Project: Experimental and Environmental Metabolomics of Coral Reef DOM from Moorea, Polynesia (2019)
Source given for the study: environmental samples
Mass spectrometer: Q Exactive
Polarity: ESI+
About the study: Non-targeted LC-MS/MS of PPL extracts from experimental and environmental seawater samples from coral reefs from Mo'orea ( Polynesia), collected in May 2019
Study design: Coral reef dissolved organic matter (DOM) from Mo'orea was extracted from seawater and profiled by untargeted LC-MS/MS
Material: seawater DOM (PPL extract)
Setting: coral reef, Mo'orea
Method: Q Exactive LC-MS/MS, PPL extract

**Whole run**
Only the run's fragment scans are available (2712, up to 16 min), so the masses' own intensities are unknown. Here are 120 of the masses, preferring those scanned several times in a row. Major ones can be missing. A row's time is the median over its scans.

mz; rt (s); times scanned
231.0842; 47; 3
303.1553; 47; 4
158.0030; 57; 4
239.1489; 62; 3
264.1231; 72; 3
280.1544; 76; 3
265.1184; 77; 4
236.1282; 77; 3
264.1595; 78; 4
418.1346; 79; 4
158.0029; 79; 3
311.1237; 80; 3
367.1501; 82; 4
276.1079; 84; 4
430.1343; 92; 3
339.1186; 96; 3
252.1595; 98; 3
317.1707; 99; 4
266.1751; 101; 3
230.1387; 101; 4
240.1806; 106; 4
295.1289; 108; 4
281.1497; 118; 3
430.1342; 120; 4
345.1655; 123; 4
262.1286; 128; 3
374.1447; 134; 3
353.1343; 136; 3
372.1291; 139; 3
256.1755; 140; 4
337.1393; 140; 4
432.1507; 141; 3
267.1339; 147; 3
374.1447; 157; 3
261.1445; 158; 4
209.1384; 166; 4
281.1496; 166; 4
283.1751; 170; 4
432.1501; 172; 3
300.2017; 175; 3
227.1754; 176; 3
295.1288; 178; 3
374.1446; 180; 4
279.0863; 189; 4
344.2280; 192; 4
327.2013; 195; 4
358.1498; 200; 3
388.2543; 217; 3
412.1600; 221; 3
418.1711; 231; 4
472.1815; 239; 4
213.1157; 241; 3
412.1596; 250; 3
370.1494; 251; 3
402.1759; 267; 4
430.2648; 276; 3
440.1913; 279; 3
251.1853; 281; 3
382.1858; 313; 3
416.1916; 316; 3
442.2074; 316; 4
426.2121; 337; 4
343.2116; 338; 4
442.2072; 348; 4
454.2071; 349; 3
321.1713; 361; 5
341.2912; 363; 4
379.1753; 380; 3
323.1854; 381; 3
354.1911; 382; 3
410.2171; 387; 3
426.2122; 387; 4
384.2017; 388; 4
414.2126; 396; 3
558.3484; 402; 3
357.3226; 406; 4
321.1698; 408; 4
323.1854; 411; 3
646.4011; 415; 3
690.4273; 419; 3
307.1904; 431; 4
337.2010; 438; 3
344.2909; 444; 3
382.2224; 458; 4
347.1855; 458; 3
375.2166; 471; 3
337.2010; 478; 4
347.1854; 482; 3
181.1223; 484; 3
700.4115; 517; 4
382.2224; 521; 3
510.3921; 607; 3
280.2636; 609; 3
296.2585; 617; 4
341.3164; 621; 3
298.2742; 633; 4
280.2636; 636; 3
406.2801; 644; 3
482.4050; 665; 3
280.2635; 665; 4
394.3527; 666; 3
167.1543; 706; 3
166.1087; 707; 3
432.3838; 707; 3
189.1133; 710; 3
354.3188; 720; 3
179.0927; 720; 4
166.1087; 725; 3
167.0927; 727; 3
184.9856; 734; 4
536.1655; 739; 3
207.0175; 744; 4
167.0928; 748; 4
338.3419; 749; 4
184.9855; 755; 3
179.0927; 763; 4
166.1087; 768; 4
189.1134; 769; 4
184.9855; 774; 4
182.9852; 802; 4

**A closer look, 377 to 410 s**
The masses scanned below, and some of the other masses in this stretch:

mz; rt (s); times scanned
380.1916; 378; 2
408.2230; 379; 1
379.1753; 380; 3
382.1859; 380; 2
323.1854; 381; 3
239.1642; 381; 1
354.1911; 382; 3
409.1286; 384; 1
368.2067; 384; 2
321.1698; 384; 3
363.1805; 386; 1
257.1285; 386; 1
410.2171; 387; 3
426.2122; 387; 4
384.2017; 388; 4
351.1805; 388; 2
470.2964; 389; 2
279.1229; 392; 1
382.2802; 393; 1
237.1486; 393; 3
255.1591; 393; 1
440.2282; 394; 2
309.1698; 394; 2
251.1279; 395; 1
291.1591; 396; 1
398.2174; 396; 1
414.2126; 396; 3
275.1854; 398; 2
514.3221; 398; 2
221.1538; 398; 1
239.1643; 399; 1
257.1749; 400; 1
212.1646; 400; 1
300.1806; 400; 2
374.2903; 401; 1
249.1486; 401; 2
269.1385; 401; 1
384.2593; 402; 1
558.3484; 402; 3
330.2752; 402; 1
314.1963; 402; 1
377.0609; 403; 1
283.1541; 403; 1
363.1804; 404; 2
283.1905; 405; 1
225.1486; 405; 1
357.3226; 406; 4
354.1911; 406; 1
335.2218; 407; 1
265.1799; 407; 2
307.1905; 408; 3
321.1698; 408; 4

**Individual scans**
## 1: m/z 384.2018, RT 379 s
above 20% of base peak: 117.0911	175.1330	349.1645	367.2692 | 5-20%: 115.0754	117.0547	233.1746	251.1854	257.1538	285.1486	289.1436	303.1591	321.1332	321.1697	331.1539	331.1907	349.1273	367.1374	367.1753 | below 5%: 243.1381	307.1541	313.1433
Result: Ion C19H30NO7+, likely [M+NH4]+ of C19H26O7; structure open. Estimated probability 0.88.
Peaks: 115.0754 C6H11O2+; 117.0547 C5H9O3+; 117.0911 C6H13O2+; 175.1330 C9H19O3+; 233.1746 C12H25O4+; 243.1381 C16H19O2+; 257.1538 C17H21O2+; 285.1486 C18H21O3+; 289.1436 C17H21O4+; 303.1591 C18H23O4+; 307.1541 C17H23O5+ loss of C2H7NO2; 313.1433 C19H21O4+; 321.1332 C17H21O6+; 321.1697 C18H25O5+ loss of CH5NO2; 331.1539 C19H23O5+ loss of 2 H2O + NH3; 349.1645 C19H25O6+ loss of H2O + NH3; 367.1753 C19H27O7+ loss of NH3

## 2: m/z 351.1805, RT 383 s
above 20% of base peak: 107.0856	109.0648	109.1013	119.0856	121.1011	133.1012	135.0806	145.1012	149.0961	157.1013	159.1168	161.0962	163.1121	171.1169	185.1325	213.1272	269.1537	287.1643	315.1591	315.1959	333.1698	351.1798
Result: Ion C19H27O6+, likely [M+H]+ of C19H26O6; structure open. Estimated probability 0.89.
Peaks: 107.0856 C8H11+; 109.0648 C7H9O+; 109.1013 C8H13+; 119.0856 C9H11+; 121.1011 C9H13+; 133.1012 C10H13+; 135.0806 C9H11O+; 145.1012 C11H13+; 149.0961 C10H13O+; 157.1013 C12H13+; 159.1168 C12H15+; 161.0962 C11H13O+; 163.1121 C11H15O+; 171.1169 C13H15+; 185.1325 C14H17+; 213.1272 C15H17O+; 269.1537 C18H21O2+; 287.1643 C18H23O3+ loss of CH2O2 + H2O; 315.1591 C19H23O4+ loss of 2 H2O; 333.1698 C19H25O5+ loss of H2O; 351.1798 C19H27O6+ (precursor)

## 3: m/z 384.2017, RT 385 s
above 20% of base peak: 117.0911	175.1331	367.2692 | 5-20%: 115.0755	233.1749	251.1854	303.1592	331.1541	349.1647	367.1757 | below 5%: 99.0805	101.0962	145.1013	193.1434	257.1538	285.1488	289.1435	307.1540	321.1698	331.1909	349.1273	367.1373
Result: Ion C19H30NO7+, likely [M+NH4]+ of C19H26O7; structure open. Estimated probability 0.90.
Peaks: 115.0755 C6H11O2+; 117.0911 C6H13O2+; 175.1331 C9H19O3+; 233.1749 C12H25O4+; 285.1488 C18H21O3+; 303.1592 C18H23O4+; 321.1698 C18H25O5+ loss of CH5NO2; 331.1541 C19H23O5+ loss of 2 H2O + NH3; 349.1647 C19H25O6+ loss of H2O + NH3; 367.1757 C19H27O7+ loss of NH3

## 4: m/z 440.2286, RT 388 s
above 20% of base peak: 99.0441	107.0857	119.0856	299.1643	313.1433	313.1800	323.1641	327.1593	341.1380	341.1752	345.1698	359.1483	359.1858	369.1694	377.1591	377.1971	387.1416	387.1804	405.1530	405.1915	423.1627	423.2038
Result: Ion C22H34NO8+, likely [M+NH4]+ of C22H30O8; structure open. Estimated probability 0.86.
Peaks: 99.0441 C5H7O2+; 107.0857 C8H11+; 119.0856 C9H11+; 299.1643 C19H23O3+; 313.1433 C19H21O4+; 313.1800 C20H25O3+; 323.1641 C21H23O3+; 327.1593 C20H23O4+; 341.1380 C20H21O5+; 341.1752 C21H25O4+; 345.1698 C20H25O5+; 359.1483 C20H23O6+; 359.1858 C21H27O5+; 369.1694 C22H25O5+; 377.1591 C20H25O7+; 377.1971 C21H29O6+ loss of CH5NO2; 387.1804 C22H27O6+ loss of 2 H2O + NH3; 405.1915 C22H29O7+ loss of H2O + NH3

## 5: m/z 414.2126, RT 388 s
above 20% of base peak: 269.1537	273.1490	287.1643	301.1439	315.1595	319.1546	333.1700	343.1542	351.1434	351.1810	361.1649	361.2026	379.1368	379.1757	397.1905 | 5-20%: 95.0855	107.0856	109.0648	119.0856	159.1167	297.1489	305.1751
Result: Ion C20H32NO8+, likely [M+NH4]+ of C20H28O8; structure open. Estimated probability 0.98.
Peaks: 95.0855 C7H11+; 107.0856 C8H11+; 109.0648 C7H9O+; 119.0856 C9H11+; 159.1167 C12H15+; 269.1537 C18H21O2+; 273.1490 C17H21O3+; 287.1643 C18H23O3+; 297.1489 C19H21O3+; 301.1439 C18H21O4+; 305.1751 C18H25O4+; 315.1595 C19H23O4+; 319.1546 C18H23O5+; 333.1700 C19H25O5+; 343.1542 C20H23O5+; 351.1434 C18H23O7+; 351.1810 C19H27O6+ loss of CH5NO2; 361.1649 C20H25O6+ loss of 2 H2O + NH3; 379.1757 C20H27O7+ loss of H2O + NH3

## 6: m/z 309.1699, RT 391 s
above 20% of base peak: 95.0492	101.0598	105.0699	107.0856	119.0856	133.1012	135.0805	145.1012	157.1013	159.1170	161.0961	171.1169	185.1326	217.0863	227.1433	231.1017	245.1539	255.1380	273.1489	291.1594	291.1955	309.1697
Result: Ion C17H25O5+, likely [M+H]+ of C17H24O5; structure open. Estimated probability 0.89.
Peaks: 95.0492 C6H7O+; 101.0598 C5H9O2+; 105.0699 C8H9+; 107.0856 C8H11+; 119.0856 C9H11+; 133.1012 C10H13+; 135.0805 C9H11O+; 145.1012 C11H13+; 157.1013 C12H13+; 159.1170 C12H15+; 161.0961 C11H13O+; 171.1169 C13H15+; 185.1326 C14H17+; 227.1433 C16H19O+; 231.1017 C14H15O3+; 245.1539 C16H21O2+ loss of CH2O2 + H2O; 255.1380 C17H19O2+ loss of 3 H2O; 273.1489 C17H21O3+ loss of 2 H2O; 291.1594 C17H23O4+ loss of H2O; 309.1697 C17H25O5+ (precursor)

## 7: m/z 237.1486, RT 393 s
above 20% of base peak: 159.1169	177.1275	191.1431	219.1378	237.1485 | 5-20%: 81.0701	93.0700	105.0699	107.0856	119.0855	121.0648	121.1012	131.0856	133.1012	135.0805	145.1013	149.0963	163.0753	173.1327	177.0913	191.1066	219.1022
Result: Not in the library, but it fragments like parthenolide (C=C1C(=O)OC2C1CCC(C)=CCCC1(C)OC21) offset by -12.0000 = -C. Ion C14H21O3+, neutral C14H20O3. The formula is firmer than the structure.
Peaks: 81.0701 C6H9+; 93.0700 C7H9+; 105.0699 C8H9+; 107.0856 C8H11+; 119.0855 C9H11+; 121.0648 C8H9O+; 121.1012 C9H13+; 131.0856 C10H11+; 133.1012 C10H13+; 135.0805 C9H11O+; 145.1013 C11H13+ loss of C3H8O3; 149.0963 C10H13O+ loss of C4H8O2; 159.1169 C12H15+ loss of C2H6O3; 163.0753 C10H11O2+ loss of C4H10O; 173.1327 C13H17+ loss of CH2O2 + H2O; 177.0913 C11H13O2+ loss of C3H8O; 177.1275 C12H17O+ loss of C2H4O2; 191.1066 C12H15O2+ loss of C2H6O; 191.1431 C13H19O+ loss of CH2O2; 219.1378 C14H19O2+ loss of H2O; 237.1485 C14H21O3+ (precursor)

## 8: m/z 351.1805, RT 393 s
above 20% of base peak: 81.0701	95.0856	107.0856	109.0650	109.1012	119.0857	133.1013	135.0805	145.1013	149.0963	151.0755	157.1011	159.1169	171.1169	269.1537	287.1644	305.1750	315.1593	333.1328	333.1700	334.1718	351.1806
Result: Composition C19H27O6+; not identified further. Estimated probability 1.00.
Peaks: 81.0701 C6H9+; 95.0856 C7H11+; 107.0856 C8H11+; 109.0650 C7H9O+; 109.1012 C8H13+; 119.0857 C9H11+; 133.1013 C10H13+; 135.0805 C9H11O+; 145.1013 C11H13+; 149.0963 C10H13O+; 151.0755 C9H11O2+; 157.1011 C12H13+; 159.1169 C12H15+; 171.1169 C13H15+; 269.1537 C18H21O2+; 287.1644 C18H23O3+ loss of CH2O2 + H2O; 305.1750 C18H25O4+ loss of CH2O2; 315.1593 C19H23O4+ loss of 2 H2O; 333.1700 C19H25O5+ loss of H2O; 351.1806 C19H27O6+ (precursor)

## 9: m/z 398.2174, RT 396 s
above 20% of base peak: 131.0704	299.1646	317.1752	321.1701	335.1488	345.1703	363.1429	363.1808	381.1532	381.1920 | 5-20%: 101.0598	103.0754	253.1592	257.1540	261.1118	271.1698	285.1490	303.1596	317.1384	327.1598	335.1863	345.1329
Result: Ion C20H32NO7+, likely [M+NH4]+ of C20H28O7; structure open. Estimated probability 0.94.
Peaks: 101.0598 C5H9O2+; 103.0754 C5H11O2+; 131.0704 C6H11O3+; 253.1592 C18H21O+; 257.1540 C17H21O2+; 271.1698 C18H23O2+; 285.1490 C18H21O3+; 299.1646 C19H23O3+; 303.1596 C18H23O4+; 317.1384 C18H21O5+; 317.1752 C19H25O4+; 321.1701 C18H25O5+ loss of C2H7NO2; 327.1598 C20H23O4+; 335.1488 C18H23O6+; 335.1863 C19H27O5+ loss of CH5NO2; 345.1703 C20H25O5+ loss of 2 H2O + NH3; 363.1808 C20H27O6+ loss of H2O + NH3; 381.1920 C20H29O7+ loss of NH3

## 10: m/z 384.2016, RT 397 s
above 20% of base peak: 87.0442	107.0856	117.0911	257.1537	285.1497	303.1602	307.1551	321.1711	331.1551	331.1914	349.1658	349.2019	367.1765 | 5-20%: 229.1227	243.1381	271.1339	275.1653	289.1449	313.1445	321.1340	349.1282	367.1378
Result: Ion C19H30NO7+, likely [M+NH4]+ of C19H26O7; structure open. Estimated probability 0.96.
Peaks: 87.0442 C4H7O2+; 107.0856 C8H11+; 117.0911 C6H13O2+; 243.1381 C16H19O2+; 257.1537 C17H21O2+; 271.1339 C17H19O3+; 275.1653 C17H23O3+; 303.1602 C18H23O4+; 307.1551 C17H23O5+ loss of C2H7NO2; 313.1445 C19H21O4+; 321.1340 C17H21O6+; 331.1551 C19H23O5+ loss of 2 H2O + NH3; 349.1658 C19H25O6+ loss of H2O + NH3

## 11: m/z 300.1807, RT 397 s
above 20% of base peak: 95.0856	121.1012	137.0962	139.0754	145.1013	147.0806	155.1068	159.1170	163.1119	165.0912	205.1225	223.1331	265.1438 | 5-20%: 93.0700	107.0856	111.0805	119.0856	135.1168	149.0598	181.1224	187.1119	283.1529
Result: Composition C15H26NO5+; not identified further. Estimated probability 1.00.
Peaks: 93.0700 C7H9+; 95.0856 C7H11+; 107.0856 C8H11+; 111.0805 C7H11O+; 119.0856 C9H11+; 121.1012 C9H13+; 135.1168 C10H15+; 137.0962 C9H13O+; 139.0754 C8H11O2+; 145.1013 C11H13+; 147.0806 C10H11O+; 149.0598 C9H9O2+; 155.1068 C9H15O2+; 159.1170 C12H15+; 163.1119 C11H15O+; 165.0912 C10H13O2+; 181.1224 C11H17O2+; 187.1119 C13H15O+; 205.1225 C13H17O2+; 223.1331 C13H19O3+ loss of C2H7NO2; 265.1438 C15H21O4+ loss of H2O + NH3

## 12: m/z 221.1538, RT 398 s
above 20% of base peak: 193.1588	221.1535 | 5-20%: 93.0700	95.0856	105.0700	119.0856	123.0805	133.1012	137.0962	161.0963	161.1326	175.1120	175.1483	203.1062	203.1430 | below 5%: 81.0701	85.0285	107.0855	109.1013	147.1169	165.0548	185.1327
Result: Composition C14H21O2+; not identified further. Estimated probability 1.00.
Peaks: 81.0701 C6H9+; 85.0285 C4H5O2+; 93.0700 C7H9+; 95.0856 C7H11+; 105.0700 C8H9+; 107.0855 C8H11+; 109.1013 C8H13+; 119.0856 C9H11+; 123.0805 C8H11O+ loss of C6H10O; 133.1012 C10H13+ loss of C4H8O2; 137.0962 C9H13O+ loss of C5H8O; 147.1169 C11H15+ loss of C3H6O2; 161.0963 C11H13O+ loss of C3H8O; 161.1326 C12H17+ loss of C2H4O2; 175.1120 C12H15O+ loss of C2H6O; 175.1483 C13H19+ loss of CH2O2; 185.1327 C14H17+ loss of 2 H2O; 193.1588 C13H21O+ loss of CO; 203.1430 C14H19O+ loss of H2O; 221.1535 C14H21O2+ (precursor)

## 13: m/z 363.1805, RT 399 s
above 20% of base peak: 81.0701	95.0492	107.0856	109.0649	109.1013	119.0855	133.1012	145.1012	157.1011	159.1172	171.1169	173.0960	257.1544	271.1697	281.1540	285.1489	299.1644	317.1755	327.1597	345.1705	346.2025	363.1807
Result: Composition C20H27O6+; not identified further. Estimated probability 1.00.
Peaks: 81.0701 C6H9+; 95.0492 C6H7O+; 107.0856 C8H11+; 109.0649 C7H9O+; 109.1013 C8H13+; 119.0855 C9H11+; 133.1012 C10H13+; 145.1012 C11H13+; 157.1011 C12H13+; 159.1172 C12H15+; 171.1169 C13H15+; 173.0960 C12H13O+; 257.1544 C17H21O2+; 271.1697 C18H23O2+ loss of C2H4O4; 281.1540 C19H21O2+; 285.1489 C18H21O3+ loss of C2H6O3; 299.1644 C19H23O3+ loss of CH2O2 + H2O; 317.1755 C19H25O4+ loss of CH2O2; 327.1597 C20H23O4+ loss of 2 H2O; 345.1705 C20H25O5+ loss of H2O; 363.1807 C20H27O6+ (precursor)

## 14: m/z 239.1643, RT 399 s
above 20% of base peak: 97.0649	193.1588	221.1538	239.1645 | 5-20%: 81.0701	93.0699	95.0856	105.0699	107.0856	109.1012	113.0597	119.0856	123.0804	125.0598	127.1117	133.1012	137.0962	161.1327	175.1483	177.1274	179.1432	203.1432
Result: Composition C14H23O3+; not identified further. Estimated probability 1.00.
Peaks: 81.0701 C6H9+; 93.0699 C7H9+; 95.0856 C7H11+; 97.0649 C6H9O+; 105.0699 C8H9+; 107.0856 C8H11+; 109.1012 C8H13+; 113.0597 C6H9O2+; 119.0856 C9H11+; 123.0804 C8H11O+; 125.0598 C7H9O2+; 127.1117 C8H15O+; 133.1012 C10H13+; 137.0962 C9H13O+; 161.1327 C12H17+ loss of C2H6O3; 175.1483 C13H19+ loss of CH2O2 + H2O; 177.1274 C12H17O+ loss of C2H6O2; 179.1432 C12H19O+ loss of C2H4O2; 193.1588 C13H21O+ loss of CH2O2; 203.1432 C14H19O+ loss of 2 H2O; 221.1538 C14H21O2+ loss of H2O; 239.1645 C14H23O3+ (precursor)

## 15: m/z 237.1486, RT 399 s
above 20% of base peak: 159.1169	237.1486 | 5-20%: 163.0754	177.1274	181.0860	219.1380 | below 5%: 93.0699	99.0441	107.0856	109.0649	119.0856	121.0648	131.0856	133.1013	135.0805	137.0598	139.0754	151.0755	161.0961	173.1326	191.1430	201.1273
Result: Ion C14H21O3+, likely [M+H]+ of C14H20O3; structure open. Estimated probability 0.90.
Peaks: 93.0699 C7H9+; 99.0441 C5H7O2+; 107.0856 C8H11+; 109.0649 C7H9O+; 119.0856 C9H11+; 121.0648 C8H9O+; 131.0856 C10H11+; 133.1013 C10H13+; 135.0805 C9H11O+; 137.0598 C8H9O2+; 139.0754 C8H11O2+ loss of C6H10O; 151.0755 C9H11O2+ loss of C5H10O; 159.1169 C12H15+ loss of C2H6O3; 161.0961 C11H13O+ loss of C3H8O2; 163.0754 C10H11O2+ loss of C4H10O; 173.1326 C13H17+ loss of CH2O2 + H2O; 177.1274 C12H17O+ loss of C2H4O2; 181.0860 C10H13O3+ loss of C4H8; 191.1430 C13H19O+ loss of CH2O2; 201.1273 C14H17O+ loss of 2 H2O; 219.1380 C14H19O2+ loss of H2O; 237.1486 C14H21O3+ (precursor)

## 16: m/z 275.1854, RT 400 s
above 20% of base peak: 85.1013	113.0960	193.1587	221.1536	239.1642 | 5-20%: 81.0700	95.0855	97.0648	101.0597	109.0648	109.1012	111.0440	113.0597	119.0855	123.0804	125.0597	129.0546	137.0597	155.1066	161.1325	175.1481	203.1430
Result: Ion C14H27O5+, likely [M+H]+ of C14H26O5; structure open. Estimated probability 0.99.
Peaks: 81.0700 C6H9+; 85.1013 C6H13+; 95.0855 C7H11+; 97.0648 C6H9O+; 101.0597 C5H9O2+; 109.0648 C7H9O+; 109.1012 C8H13+; 111.0440 C6H7O2+; 113.0597 C6H9O2+; 113.0960 C7H13O+; 119.0855 C9H11+; 123.0804 C8H11O+; 125.0597 C7H9O2+; 129.0546 C6H9O3+; 137.0597 C8H9O2+; 155.1066 C9H15O2+; 161.1325 C12H17+; 175.1481 C13H19+; 193.1587 C13H21O+; 203.1430 C14H19O+; 221.1536 C14H21O2+ loss of 3 H2O; 239.1642 C14H23O3+ loss of 2 H2O

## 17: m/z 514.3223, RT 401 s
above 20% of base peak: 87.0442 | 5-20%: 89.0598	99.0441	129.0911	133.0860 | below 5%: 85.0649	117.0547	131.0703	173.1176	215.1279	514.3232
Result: Ion C23H48NO11+, likely [M+NH4]+ of C23H44O11; structure open. Estimated probability 0.95.
Peaks: 87.0442 C4H7O2+; 89.0598 C4H9O2+; 99.0441 C5H7O2+; 129.0911 C7H13O2+; 133.0860 C6H13O3+; 215.1279 C11H19O4+; 514.3232 C23H48NO11+ (precursor)

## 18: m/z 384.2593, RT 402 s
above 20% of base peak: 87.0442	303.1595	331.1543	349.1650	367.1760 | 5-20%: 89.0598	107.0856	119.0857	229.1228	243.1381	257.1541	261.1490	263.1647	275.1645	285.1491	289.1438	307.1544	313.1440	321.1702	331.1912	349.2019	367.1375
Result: By mass alone: 119.0857 C9H11+, 107.0856 C8H11+, 89.0598 C4H9O2+, 87.0442 C4H7O2+. No confident formula. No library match.

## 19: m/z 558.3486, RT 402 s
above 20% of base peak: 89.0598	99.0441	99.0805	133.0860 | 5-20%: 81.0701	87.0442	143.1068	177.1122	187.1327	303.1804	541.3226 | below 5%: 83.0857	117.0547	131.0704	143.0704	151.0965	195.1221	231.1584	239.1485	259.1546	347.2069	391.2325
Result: Ion C25H52NO12+, likely [M+NH4]+ of C25H48O12; structure open. Estimated probability 0.99.
Peaks: 81.0701 C6H9+; 87.0442 C4H7O2+; 89.0598 C4H9O2+; 99.0441 C5H7O2+; 99.0805 C6H11O+; 133.0860 C6H13O3+; 143.1068 C8H15O2+; 177.1122 C8H17O4+; 187.1327 C10H19O3+; 303.1804 C15H27O6+; 541.3226 C25H49O12+ loss of NH3

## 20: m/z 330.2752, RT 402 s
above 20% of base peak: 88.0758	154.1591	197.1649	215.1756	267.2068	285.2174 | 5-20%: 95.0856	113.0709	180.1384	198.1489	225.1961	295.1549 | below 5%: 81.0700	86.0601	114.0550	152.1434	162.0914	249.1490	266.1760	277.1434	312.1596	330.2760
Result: Best ion formula, uncertain: C17H36N3O3+. Another ion of the same compound would help confirm this. Estimated probability 0.64.
Peaks: 88.0758 C4H10NO+; 95.0856 C7H11+; 113.0709 C5H9N2O+; 114.0550 C5H8NO2+; 154.1591 C10H20N+; 162.0914 C10H12NO+; 180.1384 C11H18NO+; 197.1649 C11H21N2O+; 198.1489 C11H20NO2+; 215.1756 C11H23N2O2+; 225.1961 C13H25N2O+; 267.2068 C15H27N2O2+; 285.2174 C15H29N2O3+ loss of C2H7N; 330.2760 C17H36N3O3+ (precursor)

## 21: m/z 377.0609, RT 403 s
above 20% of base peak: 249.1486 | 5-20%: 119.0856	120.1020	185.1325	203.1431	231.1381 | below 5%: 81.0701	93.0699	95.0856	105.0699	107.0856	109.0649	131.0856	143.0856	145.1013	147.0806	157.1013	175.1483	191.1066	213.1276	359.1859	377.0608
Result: By mass alone: 120.1020 C5H14NO2+, 119.0856 C9H11+. No confident formula. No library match.

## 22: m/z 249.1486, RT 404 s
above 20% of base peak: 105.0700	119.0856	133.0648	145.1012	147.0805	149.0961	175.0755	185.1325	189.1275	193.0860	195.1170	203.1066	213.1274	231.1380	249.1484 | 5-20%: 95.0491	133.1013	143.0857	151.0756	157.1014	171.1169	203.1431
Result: Composition C15H21O3+; not identified further. Estimated probability 1.00.
Peaks: 95.0491 C6H7O+; 105.0700 C8H9+; 119.0856 C9H11+; 133.0648 C9H9O+; 133.1013 C10H13+; 143.0857 C11H11+; 145.1012 C11H13+; 147.0805 C10H11O+; 149.0961 C10H13O+; 151.0756 C9H11O2+ loss of C6H10O; 157.1014 C12H13+ loss of C3H8O3; 171.1169 C13H15+ loss of C2H6O3; 175.0755 C11H11O2+ loss of C4H10O; 185.1325 C14H17+ loss of CH2O2 + H2O; 189.1275 C13H17O+ loss of C2H4O2; 193.0860 C11H13O3+ loss of C4H8; 195.1170 C15H15+ loss of 3 H2O; 203.1066 C13H15O2+ loss of C2H6O; 203.1431 C14H19O+ loss of CH2O2; 213.1274 C15H17O+ loss of 2 H2O; 231.1380 C15H19O2+ loss of H2O; 249.1484 C15H21O3+ (precursor)

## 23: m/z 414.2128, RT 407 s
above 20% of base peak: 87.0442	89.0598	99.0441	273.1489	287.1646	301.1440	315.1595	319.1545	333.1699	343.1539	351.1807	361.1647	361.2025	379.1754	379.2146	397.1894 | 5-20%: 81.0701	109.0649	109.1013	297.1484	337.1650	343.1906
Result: Ion C20H32NO8+, likely [M+NH4]+ of C20H28O8; structure open. Estimated probability 0.97.
Peaks: 81.0701 C6H9+; 87.0442 C4H7O2+; 89.0598 C4H9O2+; 99.0441 C5H7O2+; 109.0649 C7H9O+; 109.1013 C8H13+; 273.1489 C17H21O3+; 287.1646 C18H23O3+; 297.1484 C19H21O3+; 301.1440 C18H21O4+; 315.1595 C19H23O4+; 319.1545 C18H23O5+; 333.1699 C19H25O5+; 337.1650 C18H25O6+ loss of C2H7NO2; 343.1539 C20H23O5+; 351.1807 C19H27O6+ loss of CH5NO2; 361.1647 C20H25O6+ loss of 2 H2O + NH3; 379.1754 C20H27O7+ loss of H2O + NH3

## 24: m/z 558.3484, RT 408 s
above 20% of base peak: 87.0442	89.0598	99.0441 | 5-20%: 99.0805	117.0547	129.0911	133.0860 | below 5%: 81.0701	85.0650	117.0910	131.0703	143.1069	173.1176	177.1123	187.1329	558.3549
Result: Ion C25H52NO12+, likely [M+NH4]+ of C25H48O12; structure open. Estimated probability 0.99.
Peaks: 85.0650 C5H9O+; 87.0442 C4H7O2+; 89.0598 C4H9O2+; 99.0441 C5H7O2+; 99.0805 C6H11O+; 117.0547 C5H9O3+; 129.0911 C7H13O2+; 133.0860 C6H13O3+; 558.3549 C25H52NO12+ (precursor)

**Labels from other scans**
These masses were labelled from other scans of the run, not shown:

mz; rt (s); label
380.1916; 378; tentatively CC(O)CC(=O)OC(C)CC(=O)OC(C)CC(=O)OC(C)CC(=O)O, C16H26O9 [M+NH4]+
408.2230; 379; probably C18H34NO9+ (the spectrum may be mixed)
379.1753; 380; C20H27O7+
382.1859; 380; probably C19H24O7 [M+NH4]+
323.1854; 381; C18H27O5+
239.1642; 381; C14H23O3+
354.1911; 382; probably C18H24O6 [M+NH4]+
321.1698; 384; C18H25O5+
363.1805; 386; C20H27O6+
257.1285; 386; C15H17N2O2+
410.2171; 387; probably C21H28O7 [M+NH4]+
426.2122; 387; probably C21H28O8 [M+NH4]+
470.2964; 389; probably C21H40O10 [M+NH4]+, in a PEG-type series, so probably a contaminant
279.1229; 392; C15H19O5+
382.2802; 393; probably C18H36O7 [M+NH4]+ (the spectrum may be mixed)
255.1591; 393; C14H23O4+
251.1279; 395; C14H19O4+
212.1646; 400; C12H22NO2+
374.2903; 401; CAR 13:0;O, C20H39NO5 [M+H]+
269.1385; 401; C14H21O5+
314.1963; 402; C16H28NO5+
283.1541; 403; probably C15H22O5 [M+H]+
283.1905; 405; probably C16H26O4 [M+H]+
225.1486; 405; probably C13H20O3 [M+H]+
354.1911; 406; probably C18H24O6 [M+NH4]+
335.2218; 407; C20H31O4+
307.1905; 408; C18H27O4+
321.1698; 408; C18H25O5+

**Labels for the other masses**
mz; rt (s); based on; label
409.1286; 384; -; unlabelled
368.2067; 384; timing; probably [M+NH4]+ of the molecule that gives 351.1805 (C19H26O6)
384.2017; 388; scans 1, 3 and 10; probably C19H26O7 [M+NH4]+
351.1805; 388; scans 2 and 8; probably C19H26O6 [M+H]+
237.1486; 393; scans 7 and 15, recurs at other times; probably C14H20O3 [M+H]+ (perhaps background, or a peak's tail)
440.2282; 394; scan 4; probably C22H30O8 [M+NH4]+
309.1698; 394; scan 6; probably C17H24O5 [M+H]+
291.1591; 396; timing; probably [M+H-H2O]+ of the molecule that gives 309.1698 (C17H24O5)
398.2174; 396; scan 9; probably C20H28O7 [M+NH4]+
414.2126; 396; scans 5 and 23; probably C20H28O8 [M+NH4]+
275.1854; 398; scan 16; probably C14H26O5 [M+H]+
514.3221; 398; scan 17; probably C23H44O11 [M+NH4]+, in a PEG-type series, so probably a contaminant
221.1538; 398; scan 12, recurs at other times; C14H21O2+ (perhaps background, or a peak's tail)
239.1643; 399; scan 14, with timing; probably [M+H-2H2O]+ of the molecule that gives 275.1854 (C14H26O5)
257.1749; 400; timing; probably [M+H-H2O]+ of the molecule that gives 275.1854 (C14H26O5)
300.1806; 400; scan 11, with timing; probably [M+NH4]+ of the molecule that gives 283.1541 (C15H22O5)
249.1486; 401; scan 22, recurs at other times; C15H21O3+ (perhaps background, or a peak's tail)
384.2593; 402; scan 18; unlabelled
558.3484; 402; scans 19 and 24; probably C25H48O12 [M+NH4]+, in a PEG-type series, so probably a contaminant
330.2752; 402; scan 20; tentatively C17H36N3O3+
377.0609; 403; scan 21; unlabelled
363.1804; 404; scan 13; C20H27O6+
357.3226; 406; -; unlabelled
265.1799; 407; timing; probably [M+H-H2O]+ of the molecule that gives 283.1905 (C16H26O4)

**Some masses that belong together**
- At 388 s, 2 masses probably come from one molecule, C19H26O6: 351.1805 [M+H]+ and 368.2067 [M+NH4]+.
- At 394 s, 2 masses probably come from one molecule, C17H24O5: 309.1698 [M+H]+ and 291.1591 [M+H-H2O]+.
- At 398 s, 3 masses probably come from one molecule, C14H26O5: 275.1854 [M+H]+, 257.1749 [M+H-H2O]+ and 239.1643 [M+H-2H2O]+.
- At 403 s, 2 masses probably come from one molecule, C15H22O5: 283.1541 [M+H]+ and 300.1806 [M+NH4]+.
- At 405 s, 2 masses probably come from one molecule, C16H26O4: 283.1905 [M+H]+ and 265.1799 [M+H-H2O]+.